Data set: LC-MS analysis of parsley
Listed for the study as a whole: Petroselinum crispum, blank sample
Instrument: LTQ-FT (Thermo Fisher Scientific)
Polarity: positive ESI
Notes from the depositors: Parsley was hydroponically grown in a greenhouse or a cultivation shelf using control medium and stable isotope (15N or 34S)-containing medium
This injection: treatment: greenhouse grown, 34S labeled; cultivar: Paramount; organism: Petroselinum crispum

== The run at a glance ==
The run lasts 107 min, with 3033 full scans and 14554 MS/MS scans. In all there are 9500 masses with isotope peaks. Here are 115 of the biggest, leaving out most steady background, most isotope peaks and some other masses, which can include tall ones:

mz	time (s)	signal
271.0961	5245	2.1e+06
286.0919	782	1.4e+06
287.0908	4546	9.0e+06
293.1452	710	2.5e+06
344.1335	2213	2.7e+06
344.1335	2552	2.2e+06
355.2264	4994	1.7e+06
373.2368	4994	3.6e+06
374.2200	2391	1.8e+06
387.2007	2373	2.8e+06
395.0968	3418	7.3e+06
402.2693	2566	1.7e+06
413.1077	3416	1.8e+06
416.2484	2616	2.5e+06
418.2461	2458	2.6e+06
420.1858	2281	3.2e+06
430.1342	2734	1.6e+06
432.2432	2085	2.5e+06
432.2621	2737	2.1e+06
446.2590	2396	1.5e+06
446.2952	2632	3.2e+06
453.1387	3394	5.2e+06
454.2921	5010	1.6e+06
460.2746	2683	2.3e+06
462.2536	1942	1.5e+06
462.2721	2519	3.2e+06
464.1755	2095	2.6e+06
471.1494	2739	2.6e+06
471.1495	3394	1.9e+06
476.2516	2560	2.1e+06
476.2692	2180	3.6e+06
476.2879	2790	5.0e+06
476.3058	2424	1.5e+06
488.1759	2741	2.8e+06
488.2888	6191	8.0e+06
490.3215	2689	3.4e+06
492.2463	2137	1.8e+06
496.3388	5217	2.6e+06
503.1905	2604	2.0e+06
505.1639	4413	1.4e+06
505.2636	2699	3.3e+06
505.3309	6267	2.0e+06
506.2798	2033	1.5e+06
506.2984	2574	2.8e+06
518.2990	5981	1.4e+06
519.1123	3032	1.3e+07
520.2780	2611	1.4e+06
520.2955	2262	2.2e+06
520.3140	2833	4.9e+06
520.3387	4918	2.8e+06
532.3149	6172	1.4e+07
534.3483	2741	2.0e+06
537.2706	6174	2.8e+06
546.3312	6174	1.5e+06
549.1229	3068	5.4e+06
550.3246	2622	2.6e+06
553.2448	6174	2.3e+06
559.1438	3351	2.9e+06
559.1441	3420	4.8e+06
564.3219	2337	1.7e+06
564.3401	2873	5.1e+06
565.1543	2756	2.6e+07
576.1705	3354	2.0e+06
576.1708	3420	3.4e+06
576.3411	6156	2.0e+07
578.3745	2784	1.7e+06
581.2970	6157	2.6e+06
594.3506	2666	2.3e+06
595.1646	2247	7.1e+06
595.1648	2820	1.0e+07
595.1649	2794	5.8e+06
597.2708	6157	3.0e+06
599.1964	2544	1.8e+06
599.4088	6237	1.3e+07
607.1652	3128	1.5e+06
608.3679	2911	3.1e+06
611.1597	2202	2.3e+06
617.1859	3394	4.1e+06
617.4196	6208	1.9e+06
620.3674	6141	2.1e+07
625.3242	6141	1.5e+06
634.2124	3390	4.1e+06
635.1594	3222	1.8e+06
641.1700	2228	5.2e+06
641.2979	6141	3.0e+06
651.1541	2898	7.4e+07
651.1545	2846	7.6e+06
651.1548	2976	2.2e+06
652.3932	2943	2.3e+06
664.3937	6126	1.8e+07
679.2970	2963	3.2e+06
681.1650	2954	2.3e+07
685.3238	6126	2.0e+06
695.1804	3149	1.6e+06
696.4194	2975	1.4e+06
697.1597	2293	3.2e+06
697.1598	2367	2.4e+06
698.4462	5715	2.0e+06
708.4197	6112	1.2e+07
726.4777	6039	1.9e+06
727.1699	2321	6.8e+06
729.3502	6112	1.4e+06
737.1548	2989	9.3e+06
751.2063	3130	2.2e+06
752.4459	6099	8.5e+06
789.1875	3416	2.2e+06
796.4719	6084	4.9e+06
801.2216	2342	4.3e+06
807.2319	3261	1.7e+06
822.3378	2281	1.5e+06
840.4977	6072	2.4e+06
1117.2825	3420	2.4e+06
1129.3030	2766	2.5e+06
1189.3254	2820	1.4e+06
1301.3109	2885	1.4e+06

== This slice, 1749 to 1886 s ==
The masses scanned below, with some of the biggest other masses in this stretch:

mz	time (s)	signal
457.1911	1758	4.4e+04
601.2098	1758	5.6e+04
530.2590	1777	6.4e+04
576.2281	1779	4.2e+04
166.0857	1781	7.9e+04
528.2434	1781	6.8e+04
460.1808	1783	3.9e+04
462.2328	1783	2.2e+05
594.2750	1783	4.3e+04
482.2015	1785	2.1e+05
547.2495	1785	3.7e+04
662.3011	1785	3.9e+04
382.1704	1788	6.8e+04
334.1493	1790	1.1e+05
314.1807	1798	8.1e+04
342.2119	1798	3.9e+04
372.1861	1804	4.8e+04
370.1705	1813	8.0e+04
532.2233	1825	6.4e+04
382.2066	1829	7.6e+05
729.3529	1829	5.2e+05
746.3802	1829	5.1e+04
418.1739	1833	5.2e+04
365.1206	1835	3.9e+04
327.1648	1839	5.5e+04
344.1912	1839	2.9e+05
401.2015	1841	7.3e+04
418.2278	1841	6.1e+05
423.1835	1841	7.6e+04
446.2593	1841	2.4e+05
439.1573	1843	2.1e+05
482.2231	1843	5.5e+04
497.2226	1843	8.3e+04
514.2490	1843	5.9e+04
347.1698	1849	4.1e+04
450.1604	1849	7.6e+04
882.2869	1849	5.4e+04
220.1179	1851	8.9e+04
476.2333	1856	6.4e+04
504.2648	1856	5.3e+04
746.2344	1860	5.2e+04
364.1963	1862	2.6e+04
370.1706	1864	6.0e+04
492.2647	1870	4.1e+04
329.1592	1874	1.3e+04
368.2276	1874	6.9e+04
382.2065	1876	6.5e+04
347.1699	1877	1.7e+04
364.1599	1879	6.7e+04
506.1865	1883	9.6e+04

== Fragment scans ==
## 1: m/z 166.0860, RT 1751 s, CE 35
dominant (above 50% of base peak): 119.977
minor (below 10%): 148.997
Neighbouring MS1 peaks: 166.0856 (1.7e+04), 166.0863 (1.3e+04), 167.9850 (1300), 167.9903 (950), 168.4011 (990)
Ion formula probably C9H12NO2+. A better scan would help confirm this. Much of the strong signal is not assigned to this ion.

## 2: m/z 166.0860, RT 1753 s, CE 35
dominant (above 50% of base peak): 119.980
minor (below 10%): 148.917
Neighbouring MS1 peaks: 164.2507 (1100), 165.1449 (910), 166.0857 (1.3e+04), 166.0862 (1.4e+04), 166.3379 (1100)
Ion formula probably C9H12NO2+. Much of the strong signal is not assigned to this ion. The spectrum may be mixed.

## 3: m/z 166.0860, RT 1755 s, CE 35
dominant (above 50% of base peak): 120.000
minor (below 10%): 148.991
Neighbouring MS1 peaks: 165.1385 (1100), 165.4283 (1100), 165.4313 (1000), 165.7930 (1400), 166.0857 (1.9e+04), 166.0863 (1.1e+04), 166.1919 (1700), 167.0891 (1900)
Ion formula probably C9H12NO2+. A better scan would help confirm this. Much of the strong signal is not assigned to this ion. The spectrum may be mixed.

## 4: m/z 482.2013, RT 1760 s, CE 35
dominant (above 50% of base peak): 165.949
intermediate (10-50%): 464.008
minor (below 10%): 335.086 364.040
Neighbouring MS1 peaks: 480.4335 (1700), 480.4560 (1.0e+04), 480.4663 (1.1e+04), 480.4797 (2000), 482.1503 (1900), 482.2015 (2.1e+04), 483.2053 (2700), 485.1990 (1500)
Formula candidates: C19H38N3O5P2S+ 0.17.

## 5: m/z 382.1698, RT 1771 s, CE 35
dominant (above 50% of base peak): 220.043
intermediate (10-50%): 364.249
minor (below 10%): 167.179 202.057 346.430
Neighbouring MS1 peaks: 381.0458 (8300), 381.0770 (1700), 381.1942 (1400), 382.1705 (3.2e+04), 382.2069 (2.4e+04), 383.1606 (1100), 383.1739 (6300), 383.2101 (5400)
Formula candidates: C18H29N3O2PS+ 0.21.

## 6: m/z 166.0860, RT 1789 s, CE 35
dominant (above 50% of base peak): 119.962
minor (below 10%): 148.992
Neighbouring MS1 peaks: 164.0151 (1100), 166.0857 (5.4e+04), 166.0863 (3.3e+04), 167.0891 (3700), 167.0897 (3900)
The ion is C9H12NO2+. A better scan would help confirm this. Much of the strong signal is not assigned to this ion.

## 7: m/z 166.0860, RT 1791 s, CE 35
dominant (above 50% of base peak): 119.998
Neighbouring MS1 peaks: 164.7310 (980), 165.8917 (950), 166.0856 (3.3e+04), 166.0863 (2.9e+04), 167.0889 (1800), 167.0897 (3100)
Ion formula probably C9H12NO2+. Much of the strong signal is not assigned to this ion.

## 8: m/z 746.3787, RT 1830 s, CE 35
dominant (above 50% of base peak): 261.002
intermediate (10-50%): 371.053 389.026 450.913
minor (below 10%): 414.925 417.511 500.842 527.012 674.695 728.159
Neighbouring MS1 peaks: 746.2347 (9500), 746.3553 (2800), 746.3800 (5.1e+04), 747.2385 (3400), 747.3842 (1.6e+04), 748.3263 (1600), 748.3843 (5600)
Formula candidates: C36H60NO13S+ 0.11.

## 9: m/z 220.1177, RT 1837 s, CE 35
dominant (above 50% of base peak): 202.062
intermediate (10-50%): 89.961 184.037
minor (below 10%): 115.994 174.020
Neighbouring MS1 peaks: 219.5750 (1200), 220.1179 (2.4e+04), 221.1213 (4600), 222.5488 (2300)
Ion formula probably C9H18NO5+. A better scan would help confirm this. Much of the strong signal is not assigned to this ion.

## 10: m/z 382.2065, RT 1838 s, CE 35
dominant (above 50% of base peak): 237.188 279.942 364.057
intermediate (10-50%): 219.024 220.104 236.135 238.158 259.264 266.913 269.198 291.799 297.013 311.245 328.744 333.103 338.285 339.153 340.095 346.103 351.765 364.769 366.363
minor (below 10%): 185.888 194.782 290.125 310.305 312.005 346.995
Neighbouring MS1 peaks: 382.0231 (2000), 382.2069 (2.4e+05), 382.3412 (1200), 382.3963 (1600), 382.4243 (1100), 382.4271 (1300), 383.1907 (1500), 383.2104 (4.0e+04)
Ion formula probably C16H32NO9+. A better scan would help confirm this. Much of the strong signal is not assigned to this ion.

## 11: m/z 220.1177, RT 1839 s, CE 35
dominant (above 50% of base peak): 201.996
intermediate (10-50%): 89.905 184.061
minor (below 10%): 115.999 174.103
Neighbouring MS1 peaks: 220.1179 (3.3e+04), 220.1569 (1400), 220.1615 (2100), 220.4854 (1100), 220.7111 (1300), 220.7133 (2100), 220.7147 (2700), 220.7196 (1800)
Ion formula probably C9H18NO5+. Much of the strong signal is not assigned to this ion.

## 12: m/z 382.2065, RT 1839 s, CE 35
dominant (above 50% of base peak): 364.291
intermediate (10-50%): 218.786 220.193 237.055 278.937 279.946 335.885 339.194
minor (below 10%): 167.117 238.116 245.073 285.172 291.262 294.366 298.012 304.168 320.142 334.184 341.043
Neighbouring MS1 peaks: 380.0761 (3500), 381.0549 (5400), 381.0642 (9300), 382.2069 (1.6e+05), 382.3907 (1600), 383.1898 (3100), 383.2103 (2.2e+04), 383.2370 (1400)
Ion formula probably C16H32NO9+. A better scan would help confirm this. Much of the strong signal is not assigned to this ion.

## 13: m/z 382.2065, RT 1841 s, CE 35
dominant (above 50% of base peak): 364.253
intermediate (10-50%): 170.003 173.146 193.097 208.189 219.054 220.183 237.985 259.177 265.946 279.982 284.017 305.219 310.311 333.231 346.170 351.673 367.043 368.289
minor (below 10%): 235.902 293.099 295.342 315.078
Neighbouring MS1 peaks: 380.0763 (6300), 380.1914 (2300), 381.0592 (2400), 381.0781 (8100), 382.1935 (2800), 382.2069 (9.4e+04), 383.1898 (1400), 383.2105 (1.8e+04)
Ion formula probably C16H32NO9+. A better scan would help confirm this. Much of the strong signal is not assigned to this ion.

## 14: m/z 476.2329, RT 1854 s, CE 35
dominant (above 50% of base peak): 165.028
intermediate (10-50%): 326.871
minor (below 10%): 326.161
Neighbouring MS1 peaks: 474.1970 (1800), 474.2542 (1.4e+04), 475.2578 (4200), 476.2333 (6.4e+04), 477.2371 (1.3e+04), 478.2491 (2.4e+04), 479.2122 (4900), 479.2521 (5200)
Unknown.

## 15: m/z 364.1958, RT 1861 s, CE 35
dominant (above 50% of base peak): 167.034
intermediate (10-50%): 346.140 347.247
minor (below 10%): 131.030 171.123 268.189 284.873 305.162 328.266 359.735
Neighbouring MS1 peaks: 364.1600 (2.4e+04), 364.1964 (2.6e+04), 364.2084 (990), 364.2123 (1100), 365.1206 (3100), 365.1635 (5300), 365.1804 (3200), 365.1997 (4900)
Ion formula probably C16H30NO8+. Another ion of the same compound would help confirm this. Estimated probability 0.74. The spectrum may be mixed.
Fragment ions:
- 167.034 C8H7O4+

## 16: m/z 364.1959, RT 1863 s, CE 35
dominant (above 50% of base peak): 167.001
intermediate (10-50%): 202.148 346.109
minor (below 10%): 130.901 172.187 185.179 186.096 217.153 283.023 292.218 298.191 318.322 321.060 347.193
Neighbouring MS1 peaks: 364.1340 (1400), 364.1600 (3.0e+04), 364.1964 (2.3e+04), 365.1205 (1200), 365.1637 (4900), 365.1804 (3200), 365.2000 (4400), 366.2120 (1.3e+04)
Ion formula probably C16H30NO8+. Another ion of the same compound would help confirm this. Much of the strong signal is not assigned to this ion. The spectrum may be mixed.

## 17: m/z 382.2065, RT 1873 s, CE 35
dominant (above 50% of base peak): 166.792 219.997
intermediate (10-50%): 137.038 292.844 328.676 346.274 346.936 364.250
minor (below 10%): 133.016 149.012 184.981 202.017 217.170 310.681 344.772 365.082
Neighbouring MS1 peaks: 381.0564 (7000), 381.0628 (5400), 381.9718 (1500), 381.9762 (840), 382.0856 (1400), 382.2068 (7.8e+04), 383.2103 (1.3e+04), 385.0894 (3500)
The ion is C16H32NO9+. A better scan would help confirm this. Much of the strong signal is not assigned to this ion.

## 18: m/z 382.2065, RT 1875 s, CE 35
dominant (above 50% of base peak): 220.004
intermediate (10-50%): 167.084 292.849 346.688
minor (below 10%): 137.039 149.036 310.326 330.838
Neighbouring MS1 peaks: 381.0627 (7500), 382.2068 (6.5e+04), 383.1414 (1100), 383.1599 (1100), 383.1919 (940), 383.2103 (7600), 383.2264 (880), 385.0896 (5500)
The ion is C16H32NO9+. A better scan would help confirm this. Much of the strong signal is not assigned to this ion.

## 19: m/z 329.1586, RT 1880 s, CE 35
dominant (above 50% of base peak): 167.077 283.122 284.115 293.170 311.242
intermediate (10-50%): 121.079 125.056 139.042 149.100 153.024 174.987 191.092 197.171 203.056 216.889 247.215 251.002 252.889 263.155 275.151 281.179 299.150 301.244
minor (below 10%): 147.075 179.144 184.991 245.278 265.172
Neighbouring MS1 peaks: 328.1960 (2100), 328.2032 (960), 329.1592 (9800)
Ion formula probably C16H25O7+. May be an in-source fragment. Much of the strong signal is not assigned to this ion.

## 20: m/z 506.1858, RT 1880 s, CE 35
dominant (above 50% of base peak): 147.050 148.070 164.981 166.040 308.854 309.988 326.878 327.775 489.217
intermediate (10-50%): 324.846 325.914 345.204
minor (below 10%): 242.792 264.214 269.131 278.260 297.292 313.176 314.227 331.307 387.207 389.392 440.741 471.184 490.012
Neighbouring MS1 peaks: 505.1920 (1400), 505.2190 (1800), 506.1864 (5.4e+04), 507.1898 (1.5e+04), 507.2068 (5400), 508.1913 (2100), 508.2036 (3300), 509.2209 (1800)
The ion is C21H32NO13+. A better scan would help confirm this. Much of the strong signal is not assigned to this ion.

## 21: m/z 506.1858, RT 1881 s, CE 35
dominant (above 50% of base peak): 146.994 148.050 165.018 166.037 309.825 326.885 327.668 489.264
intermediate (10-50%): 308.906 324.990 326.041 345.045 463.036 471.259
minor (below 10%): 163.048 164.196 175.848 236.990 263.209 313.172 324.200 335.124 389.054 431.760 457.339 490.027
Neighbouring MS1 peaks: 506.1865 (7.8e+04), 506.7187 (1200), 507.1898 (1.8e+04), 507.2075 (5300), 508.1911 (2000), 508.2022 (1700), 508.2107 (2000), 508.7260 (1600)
The ion is C21H32NO13+. A better scan would help confirm this. Much of the strong signal is not assigned to this ion.

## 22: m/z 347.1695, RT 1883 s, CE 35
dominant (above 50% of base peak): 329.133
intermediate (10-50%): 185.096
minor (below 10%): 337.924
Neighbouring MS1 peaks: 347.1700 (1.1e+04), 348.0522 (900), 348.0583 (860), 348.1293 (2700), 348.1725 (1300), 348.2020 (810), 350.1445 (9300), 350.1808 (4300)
Ion formula probably C16H27O8+. May be an in-source fragment. Much of the strong signal is not assigned to this ion.

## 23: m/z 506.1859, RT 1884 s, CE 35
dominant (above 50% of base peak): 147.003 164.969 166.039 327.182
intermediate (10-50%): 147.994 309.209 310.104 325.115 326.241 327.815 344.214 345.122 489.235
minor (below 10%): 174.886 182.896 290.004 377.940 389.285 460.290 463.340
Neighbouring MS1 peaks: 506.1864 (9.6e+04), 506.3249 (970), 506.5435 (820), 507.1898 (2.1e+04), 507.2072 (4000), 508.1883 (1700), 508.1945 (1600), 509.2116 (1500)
The ion is C21H32NO13+. A better scan would help confirm this. Much of the strong signal is not assigned to this ion.

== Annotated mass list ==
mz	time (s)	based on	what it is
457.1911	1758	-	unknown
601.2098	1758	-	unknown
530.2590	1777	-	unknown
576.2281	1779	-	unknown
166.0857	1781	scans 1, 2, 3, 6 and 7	tentatively C9H12NO2+ (the spectrum may be mixed)
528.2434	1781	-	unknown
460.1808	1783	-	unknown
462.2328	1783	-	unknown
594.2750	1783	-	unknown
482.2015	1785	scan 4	unknown
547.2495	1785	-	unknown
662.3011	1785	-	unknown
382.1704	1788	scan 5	unknown
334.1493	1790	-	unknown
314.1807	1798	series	probably a PEG-type polymer or detergent, in a series 44.026 Da apart in neutral mass
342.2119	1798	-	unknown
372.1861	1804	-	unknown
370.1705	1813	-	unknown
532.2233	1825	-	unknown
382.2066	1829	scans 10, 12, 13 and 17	tentatively C16H32NO9+ (the spectrum may be mixed)
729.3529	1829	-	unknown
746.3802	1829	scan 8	unknown
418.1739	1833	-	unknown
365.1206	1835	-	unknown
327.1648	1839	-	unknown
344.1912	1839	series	probably a PEG-type polymer or detergent, in a series 44.026 Da apart in neutral mass
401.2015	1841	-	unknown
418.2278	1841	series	probably a PEG-type polymer or detergent, in a series 44.026 Da apart in neutral mass
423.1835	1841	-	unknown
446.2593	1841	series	probably a PEG-type polymer or detergent, in a series 44.026 Da apart in neutral mass
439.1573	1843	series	probably a PEG-type polymer or detergent, in a series 44.026 Da apart in neutral mass
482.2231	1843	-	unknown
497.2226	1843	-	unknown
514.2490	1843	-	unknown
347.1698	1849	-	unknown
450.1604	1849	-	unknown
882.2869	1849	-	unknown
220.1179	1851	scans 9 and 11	tentatively C9H18NO5+ (the spectrum may be mixed)
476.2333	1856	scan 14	unknown
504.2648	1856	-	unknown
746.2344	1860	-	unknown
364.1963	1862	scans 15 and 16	tentatively C16H30NO8+ (the spectrum may be mixed)
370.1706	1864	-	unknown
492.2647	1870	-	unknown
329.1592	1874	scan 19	tentatively C16H25O7+ (the spectrum may be mixed)
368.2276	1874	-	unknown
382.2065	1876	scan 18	probably C16H32NO9+ (the spectrum may be mixed)
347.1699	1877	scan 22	tentatively C16H27O8+ (the spectrum may be mixed)
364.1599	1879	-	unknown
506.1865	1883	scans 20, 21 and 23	probably C21H32NO13+ (the spectrum may be mixed)